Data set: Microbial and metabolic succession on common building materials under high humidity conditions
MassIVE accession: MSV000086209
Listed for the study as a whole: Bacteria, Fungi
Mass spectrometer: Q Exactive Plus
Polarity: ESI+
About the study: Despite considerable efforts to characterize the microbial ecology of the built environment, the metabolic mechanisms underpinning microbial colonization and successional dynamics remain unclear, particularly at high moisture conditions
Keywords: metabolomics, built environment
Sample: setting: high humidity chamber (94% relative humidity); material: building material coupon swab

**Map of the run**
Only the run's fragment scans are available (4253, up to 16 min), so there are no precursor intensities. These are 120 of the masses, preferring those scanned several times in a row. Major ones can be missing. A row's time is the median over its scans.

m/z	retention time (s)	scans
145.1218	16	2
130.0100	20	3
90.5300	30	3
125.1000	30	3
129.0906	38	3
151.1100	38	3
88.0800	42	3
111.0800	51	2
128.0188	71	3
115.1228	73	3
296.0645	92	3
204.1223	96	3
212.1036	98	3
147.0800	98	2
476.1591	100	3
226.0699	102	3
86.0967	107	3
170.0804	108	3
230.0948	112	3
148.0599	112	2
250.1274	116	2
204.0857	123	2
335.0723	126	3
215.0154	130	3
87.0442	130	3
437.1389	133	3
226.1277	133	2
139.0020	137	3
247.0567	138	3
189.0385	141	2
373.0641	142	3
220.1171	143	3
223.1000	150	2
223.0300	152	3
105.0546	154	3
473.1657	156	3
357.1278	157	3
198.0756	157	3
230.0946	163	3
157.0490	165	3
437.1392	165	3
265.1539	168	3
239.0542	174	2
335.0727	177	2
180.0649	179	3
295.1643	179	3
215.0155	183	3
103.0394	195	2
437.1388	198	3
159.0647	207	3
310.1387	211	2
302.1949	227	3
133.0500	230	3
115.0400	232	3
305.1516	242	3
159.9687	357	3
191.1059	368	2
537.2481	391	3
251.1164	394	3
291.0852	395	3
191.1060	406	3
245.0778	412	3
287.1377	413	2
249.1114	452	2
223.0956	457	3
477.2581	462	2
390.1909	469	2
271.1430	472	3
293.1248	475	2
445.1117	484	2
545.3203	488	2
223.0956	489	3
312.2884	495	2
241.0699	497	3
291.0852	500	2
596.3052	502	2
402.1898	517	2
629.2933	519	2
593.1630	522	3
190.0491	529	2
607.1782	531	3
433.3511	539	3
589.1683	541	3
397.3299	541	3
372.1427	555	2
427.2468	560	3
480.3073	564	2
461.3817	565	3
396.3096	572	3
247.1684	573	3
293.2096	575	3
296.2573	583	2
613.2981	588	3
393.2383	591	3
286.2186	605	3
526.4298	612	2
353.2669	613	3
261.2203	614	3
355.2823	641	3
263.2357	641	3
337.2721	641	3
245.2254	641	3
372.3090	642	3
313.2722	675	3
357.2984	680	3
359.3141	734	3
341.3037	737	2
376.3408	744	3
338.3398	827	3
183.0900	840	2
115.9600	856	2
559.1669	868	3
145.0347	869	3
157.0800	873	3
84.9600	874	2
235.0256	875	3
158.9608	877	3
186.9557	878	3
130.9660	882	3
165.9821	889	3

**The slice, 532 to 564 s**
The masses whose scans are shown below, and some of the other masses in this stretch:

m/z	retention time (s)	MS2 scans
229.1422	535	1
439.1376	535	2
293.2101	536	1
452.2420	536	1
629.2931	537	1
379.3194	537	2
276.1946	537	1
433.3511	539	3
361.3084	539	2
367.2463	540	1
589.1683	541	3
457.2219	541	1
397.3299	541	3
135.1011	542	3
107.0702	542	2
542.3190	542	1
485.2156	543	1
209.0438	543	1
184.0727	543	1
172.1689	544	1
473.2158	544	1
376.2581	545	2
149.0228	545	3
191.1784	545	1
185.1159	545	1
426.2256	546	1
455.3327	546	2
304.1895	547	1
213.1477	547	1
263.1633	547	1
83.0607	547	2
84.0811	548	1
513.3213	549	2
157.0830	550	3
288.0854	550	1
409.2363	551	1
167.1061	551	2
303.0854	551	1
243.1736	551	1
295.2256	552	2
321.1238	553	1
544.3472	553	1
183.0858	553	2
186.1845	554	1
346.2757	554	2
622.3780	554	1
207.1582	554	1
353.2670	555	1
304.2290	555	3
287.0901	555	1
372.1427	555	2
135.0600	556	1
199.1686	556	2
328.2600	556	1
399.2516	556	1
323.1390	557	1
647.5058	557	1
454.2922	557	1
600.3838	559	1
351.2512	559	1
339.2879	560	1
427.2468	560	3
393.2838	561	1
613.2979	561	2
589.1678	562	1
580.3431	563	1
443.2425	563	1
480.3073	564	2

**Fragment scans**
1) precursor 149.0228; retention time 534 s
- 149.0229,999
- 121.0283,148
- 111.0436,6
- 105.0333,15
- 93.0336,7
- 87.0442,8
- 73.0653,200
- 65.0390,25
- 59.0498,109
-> The ion is C8H5O3+.

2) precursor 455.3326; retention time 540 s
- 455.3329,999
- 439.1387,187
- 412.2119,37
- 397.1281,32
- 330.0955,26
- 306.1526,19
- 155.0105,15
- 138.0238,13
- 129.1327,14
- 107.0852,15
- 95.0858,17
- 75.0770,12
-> Tentative composition C24H48NaO6+. This ion alone may not settle the call.

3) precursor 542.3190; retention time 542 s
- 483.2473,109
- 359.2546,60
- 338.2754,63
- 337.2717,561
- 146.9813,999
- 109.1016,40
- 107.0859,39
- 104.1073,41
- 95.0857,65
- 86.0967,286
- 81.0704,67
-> Likely formula C26H50NO7P ([M+Na]+, ion C26H50NNaO7P+). Likely class: Glycerophospholipids.
Annotated peaks: 81.0704 = C6H9+; 86.0967 = C5H12N+; 95.0857 = C7H11+; 104.1073 = C5H14NO+; 109.1016 = C8H13+; 146.9813 = C2H5NaO4P+; 337.2717 = C19H38NaO3+; 359.2546 = C21H36NaO3+; 483.2473 = C23H41NaO7P+ (C3H9N lost)

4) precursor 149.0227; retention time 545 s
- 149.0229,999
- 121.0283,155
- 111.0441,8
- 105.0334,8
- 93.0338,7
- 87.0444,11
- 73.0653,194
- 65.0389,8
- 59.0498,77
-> The ion is C8H5O3+.

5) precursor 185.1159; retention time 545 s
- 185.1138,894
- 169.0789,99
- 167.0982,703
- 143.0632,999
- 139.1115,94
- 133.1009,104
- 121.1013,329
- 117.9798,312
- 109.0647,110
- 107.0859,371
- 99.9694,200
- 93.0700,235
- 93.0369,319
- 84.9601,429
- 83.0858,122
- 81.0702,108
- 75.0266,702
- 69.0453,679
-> Losses from the precursor: CH2O2 + H2O to 121.1013. Low-mass fragments fit 139.1115 C9H15O+, 133.1009 C10H13+, 121.1013 C9H13+, 109.0647 C7H9O+, 107.0859 C8H11+, 93.0700 C7H9+, 83.0858 C6H11+, 81.0702 C6H9+.

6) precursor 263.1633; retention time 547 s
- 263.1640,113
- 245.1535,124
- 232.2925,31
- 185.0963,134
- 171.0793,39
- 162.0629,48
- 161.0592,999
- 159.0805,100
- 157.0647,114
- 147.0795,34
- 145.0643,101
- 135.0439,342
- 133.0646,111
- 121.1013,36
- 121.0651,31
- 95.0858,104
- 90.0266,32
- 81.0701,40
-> The ion is C16H23O3+.
Annotated peaks: 81.0701 = C6H9+; 95.0858 = C7H11+; 133.0646 = C9H9O+; 135.0439 = C8H7O2+; 145.0643 = C10H9O+; 159.0805 = C11H11O+; 161.0592 = C10H9O2+; 185.0963 = C13H13O+; 245.1535 = C16H21O2+ (H2O lost); 263.1640 = C16H23O3+ precursor

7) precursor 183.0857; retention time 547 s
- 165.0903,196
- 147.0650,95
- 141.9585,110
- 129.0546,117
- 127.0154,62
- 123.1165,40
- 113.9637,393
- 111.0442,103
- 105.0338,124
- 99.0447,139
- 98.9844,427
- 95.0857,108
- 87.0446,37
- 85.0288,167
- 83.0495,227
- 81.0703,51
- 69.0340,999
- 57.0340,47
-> [M+H]+ of C6H14O6; a weak lead is Mannitol, OCC(O)C(O)C(O)C(O)CO or something close to it.
Annotated peaks: 57.0340 = C3H5O+; 69.0340 = C4H5O+; 83.0495 = C5H7O+; 85.0288 = C4H5O2+; 99.0447 = C5H7O2+; 111.0442 = C6H7O2+; 129.0546 = C6H9O3+ (3 H2O lost); 147.0650 = C6H11O4+ (2 H2O lost)

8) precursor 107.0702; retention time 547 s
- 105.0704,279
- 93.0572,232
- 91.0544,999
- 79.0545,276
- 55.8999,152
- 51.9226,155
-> The ion is C4H11O3+. A better scan would help confirm this. Much of the strong signal is not assigned to this ion.

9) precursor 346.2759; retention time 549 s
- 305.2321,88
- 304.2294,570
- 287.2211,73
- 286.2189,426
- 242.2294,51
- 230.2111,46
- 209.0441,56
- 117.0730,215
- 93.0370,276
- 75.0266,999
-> Losses from the precursor: C3H6 to 304.2294. Formula candidates: C19H40NO2S+, score 0.21.

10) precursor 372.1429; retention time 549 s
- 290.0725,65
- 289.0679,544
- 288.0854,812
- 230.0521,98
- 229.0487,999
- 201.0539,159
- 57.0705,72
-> Tentative composition C20H22NO6+.
Annotated peaks: 57.0705 = C4H9+; 201.0539 = C12H9O3+; 229.0487 = C13H9O4+; 288.0854 = C15H14NO5+ (C5H8O lost)

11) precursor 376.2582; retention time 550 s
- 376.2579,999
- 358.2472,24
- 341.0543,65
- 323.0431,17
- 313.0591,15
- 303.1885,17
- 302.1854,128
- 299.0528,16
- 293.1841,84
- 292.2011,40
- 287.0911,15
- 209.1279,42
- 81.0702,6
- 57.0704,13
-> Tentatively CC(C)(C)C(=O)Nc1cc(NC(=O)C(C)(C)C)cc(NC(=O)C(C)(C)C)c1 (C21H33N3O3, [M+H]+). Likely class: Benzene and substituted derivatives.
Annotated peaks: 57.0704 = C4H9+; 81.0702 = C6H9+; 209.1279 = C11H17N2O2+; 292.2011 = C16H26N3O2+ (C5H8O lost); 302.1854 = C17H24N3O2+ (C4H10O lost); 358.2472 = C21H32N3O2+ (H2O lost); 376.2579 = C21H34N3O3+ precursor
Chance of each structure for C21H33N3O3 [M+H]+: 64% CC(C)(C)C(=O)Nc1cc(NC(=O)C(C)(C)C)cc(NC(=O)C(C)(C)C)c1; 3% CC(C)(C)C(=O)Nc1ccc(NC(=O)C(C)(C)C)c(NC(=O)C(C)(C)C)c1; 3% CC(C)CC(=O)Nc1cc(NC(=O)C(C)(C)C)cc(NC(=O)C(C)(C)C)c1; 30% something else

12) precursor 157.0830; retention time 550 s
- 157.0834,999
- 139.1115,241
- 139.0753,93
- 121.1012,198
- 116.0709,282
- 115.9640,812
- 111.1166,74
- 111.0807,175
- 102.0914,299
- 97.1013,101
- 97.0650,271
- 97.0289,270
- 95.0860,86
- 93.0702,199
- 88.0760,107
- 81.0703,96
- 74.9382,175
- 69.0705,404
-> Tentative composition C6H14NaO3+. This ion alone may not settle the call. Much of the strong signal is not assigned to this ion.

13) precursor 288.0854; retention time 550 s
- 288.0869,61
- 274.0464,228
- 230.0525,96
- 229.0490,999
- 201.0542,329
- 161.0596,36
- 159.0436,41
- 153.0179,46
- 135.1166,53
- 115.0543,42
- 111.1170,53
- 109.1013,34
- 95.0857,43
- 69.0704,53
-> Likely formula C15H10O5 ([M+NH4]+, ion C15H14NO5+).
Annotated peaks: 69.0704 = C5H9+; 115.0543 = C9H7+; 153.0179 = C7H5O4+; 159.0436 = C10H7O2+; 201.0542 = C12H9O3+ (C3H5NO2 lost); 229.0490 = C13H9O4+ (C2H5NO lost); 288.0869 = C15H14NO5+ precursor

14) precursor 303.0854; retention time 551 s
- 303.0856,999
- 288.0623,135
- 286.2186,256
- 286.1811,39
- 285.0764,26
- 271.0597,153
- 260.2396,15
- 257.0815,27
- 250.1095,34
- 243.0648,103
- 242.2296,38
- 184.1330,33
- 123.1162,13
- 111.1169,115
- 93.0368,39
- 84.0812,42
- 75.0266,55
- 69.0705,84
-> Losses from the precursor: H2O to 285.0764, CH4O to 271.0597, CH2O2 to 257.0815, C2H4O2 to 243.0648. Low-mass fragments fit 84.0812 C5H10N+, 69.0705 C5H9+. Possible markers: 84.0812 (lysine or pipecolate immonium).

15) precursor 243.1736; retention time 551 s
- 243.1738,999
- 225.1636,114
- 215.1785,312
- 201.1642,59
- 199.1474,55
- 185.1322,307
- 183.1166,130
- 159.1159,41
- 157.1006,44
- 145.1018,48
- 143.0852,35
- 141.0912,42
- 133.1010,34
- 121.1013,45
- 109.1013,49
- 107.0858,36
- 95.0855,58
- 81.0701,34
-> The ion is C17H23O+.
Annotated peaks: 81.0701 = C6H9+; 95.0855 = C7H11+; 107.0858 = C8H11+; 109.1013 = C8H13+; 121.1013 = C9H13+; 133.1010 = C10H13+; 143.0852 = C11H11+; 145.1018 = C11H13+ (C6H10O lost); 157.1006 = C12H13+ (C5H10O lost); 159.1159 = C12H15+ (C5H8O lost); 183.1166 = C14H15+ (C3H8O lost); 185.1322 = C14H17+ (C3H6O lost); 199.1474 = C15H19+ (C2H4O lost); 201.1642 = C15H21+ (C2H2O lost); 215.1785 = C16H23+ (CO lost); 225.1636 = C17H21+ (H2O lost); 243.1738 = C17H23O+ precursor

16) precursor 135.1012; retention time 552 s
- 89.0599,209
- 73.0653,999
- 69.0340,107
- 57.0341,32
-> [M+H]+ of C6H14O3, probably 2-(2-Ethoxyethoxy)ethanol, CCOCCOCCO. Likely class: Organooxygen compounds.
Annotated peaks: 69.0340 = C4H5O+; 73.0653 = C4H9O+ (piece *CCOCC); 89.0599 = C4H9O2+ (C2H6O lost)
Chance of each structure for C6H14O3 [M+H]+: 80% 2-(2-Ethoxyethoxy)ethanol, CCOCCOCCO; 20% something else

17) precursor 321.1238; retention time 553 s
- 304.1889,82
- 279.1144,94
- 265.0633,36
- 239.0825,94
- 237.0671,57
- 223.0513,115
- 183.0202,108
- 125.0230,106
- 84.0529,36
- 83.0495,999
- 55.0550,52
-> Low-mass fragments fit 125.0230 C6H5O3+, 83.0495 C5H7O+. Formula candidates: C17H22O4P+, score 0.33; C18H22ClO3+, score 0.10.

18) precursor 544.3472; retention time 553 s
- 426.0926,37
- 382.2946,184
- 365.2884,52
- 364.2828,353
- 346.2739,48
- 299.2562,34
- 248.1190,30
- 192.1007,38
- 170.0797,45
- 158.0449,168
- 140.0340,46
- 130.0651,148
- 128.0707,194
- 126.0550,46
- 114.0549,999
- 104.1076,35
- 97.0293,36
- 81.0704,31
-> Likely formula C28H49NO9 ([M+H]+, ion C28H50NO9+).
Annotated peaks: 114.0549 = C5H8NO2+; 126.0550 = C6H8NO2+; 128.0707 = C6H10NO2+; 130.0651 = C9H8N+; 140.0340 = C6H6NO3+; 158.0449 = C6H8NO4+; 346.2739 = C22H36NO2+; 382.2946 = C22H40NO4+

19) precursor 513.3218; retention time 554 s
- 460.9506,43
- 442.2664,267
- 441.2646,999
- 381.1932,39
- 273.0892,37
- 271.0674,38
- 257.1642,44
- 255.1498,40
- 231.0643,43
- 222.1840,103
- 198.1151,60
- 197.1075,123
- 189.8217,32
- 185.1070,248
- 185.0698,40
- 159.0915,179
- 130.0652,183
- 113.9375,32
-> Low-mass fragments fit 159.0915 C10H11N2+, 130.0652 C9H8N+. Possible markers: 159.0915 (tryptophan immonium), 130.0652 (indole methylene).

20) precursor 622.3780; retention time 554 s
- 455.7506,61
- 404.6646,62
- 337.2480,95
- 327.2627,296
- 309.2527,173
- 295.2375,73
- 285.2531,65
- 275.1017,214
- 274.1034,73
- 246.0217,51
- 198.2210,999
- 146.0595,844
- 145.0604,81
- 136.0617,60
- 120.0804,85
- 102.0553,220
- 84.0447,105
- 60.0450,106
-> Low-mass fragments fit 145.0604 C5H9N2O3+, 136.0617 C5H6N5+, 120.0804 C8H10N+, 102.0553 C4H8NO2+, 84.0447 C4H6NO+, 60.0450 C2H6NO+.

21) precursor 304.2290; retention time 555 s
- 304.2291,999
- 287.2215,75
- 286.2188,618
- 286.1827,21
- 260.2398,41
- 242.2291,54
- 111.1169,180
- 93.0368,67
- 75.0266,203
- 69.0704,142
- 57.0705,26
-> Losses from the precursor: H2O to 286.2188. Formula candidates: C16H34NO2S+, score 0.58. Top candidate: [M+H]+ of C16H33NO2S. Under C16H34NO2S+: fragments: 286.2188 C16H32NOS+, 260.2398 C15H34NS+, 111.1169 C8H15+, 93.0368 C3H9OS+, 75.0266 C3H7S+, 69.0704 C5H9+, 57.0705 C4H9+.

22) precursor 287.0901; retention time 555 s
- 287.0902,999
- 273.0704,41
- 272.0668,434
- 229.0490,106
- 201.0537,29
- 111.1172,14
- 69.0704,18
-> Likely formula C16H14O5 ([M+H]+, ion C16H15O5+).
Annotated peaks: 69.0704 = C5H9+; 201.0537 = C12H9O3+ (C4H6O2 lost); 229.0490 = C13H9O4+ (C3H6O lost); 272.0668 = C15H12O5+•; 287.0902 = C16H15O5+ precursor

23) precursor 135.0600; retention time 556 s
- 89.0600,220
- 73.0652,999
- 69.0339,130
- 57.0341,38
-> Low-mass fragments fit 73.0652 C4H9O+.

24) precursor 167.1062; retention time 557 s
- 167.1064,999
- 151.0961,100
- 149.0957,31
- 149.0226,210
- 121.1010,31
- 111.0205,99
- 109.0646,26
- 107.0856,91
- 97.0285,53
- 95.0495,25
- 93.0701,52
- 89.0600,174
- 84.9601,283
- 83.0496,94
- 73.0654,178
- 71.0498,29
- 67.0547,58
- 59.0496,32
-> Tentative composition C10H15O2+.
Annotated peaks: 59.0496 = C3H7O+; 67.0547 = C5H7+; 71.0498 = C4H7O+ (C6H8O lost); 73.0654 = C4H9O+ (C6H6O lost); 83.0496 = C5H7O+ (C5H8O lost); 93.0701 = C7H9+ (C3H6O2 lost); 95.0495 = C6H7O+ (C4H8O lost); 97.0285 = C5H5O2+ (C5H10 lost); 107.0856 = C8H11+ (C2H4O2 lost); 109.0646 = C7H9O+ (C3H6O lost); 121.1010 = C9H13+ (CH2O2 lost); 149.0957 = C10H13O+ (H2O lost); 167.1064 = C10H15O2+ precursor

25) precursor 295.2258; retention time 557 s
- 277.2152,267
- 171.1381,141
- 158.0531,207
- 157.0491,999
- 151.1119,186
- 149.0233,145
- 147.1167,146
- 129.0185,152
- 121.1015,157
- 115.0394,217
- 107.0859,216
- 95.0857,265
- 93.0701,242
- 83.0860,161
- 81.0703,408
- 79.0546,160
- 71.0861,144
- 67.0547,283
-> Likely formula C18H30O3 ([M+H]+, ion C18H31O3+). Likely class: Fatty Acyls.
Annotated peaks: 67.0547 = C5H7+; 71.0861 = C5H11+; 79.0546 = C6H7+; 81.0703 = C6H9+; 83.0860 = C6H11+; 93.0701 = C7H9+; 95.0857 = C7H11+; 107.0859 = C8H11+; 115.0394 = C5H7O3+; 121.1015 = C9H13+; 147.1167 = C11H15+; 151.1119 = C10H15O+; 171.1381 = C10H19O2+; 277.2152 = C18H29O2+ (H2O lost)

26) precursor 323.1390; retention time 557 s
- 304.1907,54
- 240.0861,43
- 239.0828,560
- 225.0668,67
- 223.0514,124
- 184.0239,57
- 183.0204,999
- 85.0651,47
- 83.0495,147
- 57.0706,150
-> Low-mass fragments fit 83.0495 C5H7O+. Formula candidates: C17H24O4P+, score 0.22.

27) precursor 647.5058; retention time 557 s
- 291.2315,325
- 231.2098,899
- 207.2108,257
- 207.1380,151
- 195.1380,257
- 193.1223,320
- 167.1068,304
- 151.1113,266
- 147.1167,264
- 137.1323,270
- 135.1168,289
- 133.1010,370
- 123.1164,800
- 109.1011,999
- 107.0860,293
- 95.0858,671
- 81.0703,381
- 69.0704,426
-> Formula candidates: C36H71O9+, score 0.73. Top candidate: [M+H]+ of C36H70O9. Under C36H71O9+: peaks explained: 291.2315 C19H31O2+, 231.2098 C17H27+, 207.2108 C15H27+, 207.1380 C13H19O2+, 195.1380 C12H19O2+, 193.1223 C12H17O2+, 167.1068 C10H15O2+, 151.1113 C10H15O+, 147.1167 C11H15+, 137.1323 C10H17+, 135.1168 C10H15+, 133.1010 C10H13+, 123.1164 C9H15+, 109.1011 C8H13+, 107.0860 C8H11+, 95.0858 C7H11+, 81.0703 C6H9+, 69.0704 C5H9+.

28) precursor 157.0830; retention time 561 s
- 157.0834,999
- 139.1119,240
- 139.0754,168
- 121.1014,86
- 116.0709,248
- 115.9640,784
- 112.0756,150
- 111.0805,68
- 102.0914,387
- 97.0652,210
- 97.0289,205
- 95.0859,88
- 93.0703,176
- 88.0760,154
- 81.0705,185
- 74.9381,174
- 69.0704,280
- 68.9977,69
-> Tentative composition C6H14NaO3+. This ion alone may not settle the call. Much of the strong signal is not assigned to this ion.

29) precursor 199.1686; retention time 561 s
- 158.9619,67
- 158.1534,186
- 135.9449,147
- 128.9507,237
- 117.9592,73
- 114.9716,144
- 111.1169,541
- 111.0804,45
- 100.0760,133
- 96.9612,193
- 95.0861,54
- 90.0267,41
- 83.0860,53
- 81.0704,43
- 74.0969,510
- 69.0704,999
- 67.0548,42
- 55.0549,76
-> Likely formula C12H22O2 ([M+H]+, ion C12H23O2+).

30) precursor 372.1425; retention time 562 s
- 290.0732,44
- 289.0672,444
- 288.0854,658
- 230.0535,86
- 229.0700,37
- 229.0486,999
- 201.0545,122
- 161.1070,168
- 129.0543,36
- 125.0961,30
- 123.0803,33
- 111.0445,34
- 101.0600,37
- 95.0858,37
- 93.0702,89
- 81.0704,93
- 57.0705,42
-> Tentative composition C20H22NO6+.
Annotated peaks: 57.0705 = C4H9+; 81.0704 = C6H9+; 93.0702 = C7H9+; 201.0545 = C12H9O3+; 229.0486 = C13H9O4+; 288.0854 = C15H14NO5+ (C5H8O lost)

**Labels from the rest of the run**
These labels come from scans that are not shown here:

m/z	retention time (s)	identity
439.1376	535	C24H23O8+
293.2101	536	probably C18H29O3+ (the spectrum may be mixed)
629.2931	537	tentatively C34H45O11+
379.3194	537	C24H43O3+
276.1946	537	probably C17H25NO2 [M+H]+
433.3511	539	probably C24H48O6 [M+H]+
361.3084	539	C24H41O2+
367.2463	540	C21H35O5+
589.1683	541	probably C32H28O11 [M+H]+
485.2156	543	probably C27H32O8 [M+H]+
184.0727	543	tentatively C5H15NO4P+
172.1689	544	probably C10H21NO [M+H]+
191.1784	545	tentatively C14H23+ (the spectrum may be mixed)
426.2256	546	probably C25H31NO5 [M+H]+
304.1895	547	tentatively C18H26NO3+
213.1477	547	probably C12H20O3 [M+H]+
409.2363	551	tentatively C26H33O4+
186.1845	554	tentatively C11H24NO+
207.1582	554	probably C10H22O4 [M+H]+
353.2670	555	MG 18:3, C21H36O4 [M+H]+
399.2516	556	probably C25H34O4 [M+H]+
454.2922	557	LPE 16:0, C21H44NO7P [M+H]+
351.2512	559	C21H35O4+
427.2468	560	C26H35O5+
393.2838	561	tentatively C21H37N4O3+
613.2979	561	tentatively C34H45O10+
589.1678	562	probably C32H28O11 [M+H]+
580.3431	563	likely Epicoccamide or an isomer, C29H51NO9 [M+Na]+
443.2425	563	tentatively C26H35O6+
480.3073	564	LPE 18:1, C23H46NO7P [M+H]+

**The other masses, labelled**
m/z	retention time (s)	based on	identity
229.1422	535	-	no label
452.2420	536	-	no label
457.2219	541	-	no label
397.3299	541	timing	probably [M+H-2H2O]+ of the molecule that gives 433.3511 (C24H48O6)
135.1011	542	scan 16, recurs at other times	likely 2-(2-Ethoxyethoxy)ethanol, C6H14O3 [M+H]+, usually a lab contaminant (perhaps background, or a peak's tail)
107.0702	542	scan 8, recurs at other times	probably C4H11O3+ (the spectrum may be mixed) (perhaps background, or a peak's tail)
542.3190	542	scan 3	probably C26H50NO7P [M+Na]+
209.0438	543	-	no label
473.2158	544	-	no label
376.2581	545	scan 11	tentatively CC(C)(C)C(=O)Nc1cc(NC(=O)C(C)(C)C)cc(NC(=O)C(C)(C)C)c1, C21H33N3O3 [M+H]+, usually a lab contaminant
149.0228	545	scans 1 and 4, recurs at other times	probably C8H5O3+ (perhaps background, or a peak's tail)
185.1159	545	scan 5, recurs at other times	no label (perhaps background, or a peak's tail)
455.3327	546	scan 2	tentatively C24H48NaO6+
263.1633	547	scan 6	C16H23O3+
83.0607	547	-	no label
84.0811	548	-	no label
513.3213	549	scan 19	no label
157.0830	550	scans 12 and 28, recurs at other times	tentatively C6H14NaO3+ (the spectrum may be mixed) (perhaps background, or a peak's tail)
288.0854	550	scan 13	probably C15H10O5 [M+NH4]+
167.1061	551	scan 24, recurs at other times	tentatively C10H15O2+ (perhaps background, or a peak's tail)
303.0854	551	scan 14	no label
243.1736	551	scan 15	C17H23O+
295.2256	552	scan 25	probably C18H30O3 [M+H]+
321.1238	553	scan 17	no label
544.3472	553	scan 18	probably C28H49NO9 [M+H]+
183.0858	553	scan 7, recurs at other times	tentatively Mannitol or an isomer, C6H14O6 [M+H]+ (perhaps background, or a peak's tail)
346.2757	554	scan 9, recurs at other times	no label (perhaps background, or a peak's tail)
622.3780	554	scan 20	no label
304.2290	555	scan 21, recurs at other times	no label (perhaps background, or a peak's tail)
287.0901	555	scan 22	probably C16H14O5 [M+H]+
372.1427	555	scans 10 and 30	tentatively C20H22NO6+
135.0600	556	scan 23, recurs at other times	no label (perhaps background, or a peak's tail)
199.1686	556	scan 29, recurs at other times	probably C12H22O2 [M+H]+ (perhaps background, or a peak's tail)
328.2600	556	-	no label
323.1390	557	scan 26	no label
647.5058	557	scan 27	no label
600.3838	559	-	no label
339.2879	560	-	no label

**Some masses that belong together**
- At 539 s, 2 masses probably come from one molecule, C24H48O6: 433.3511 [M+H]+ and 397.3299 [M+H-2H2O]+.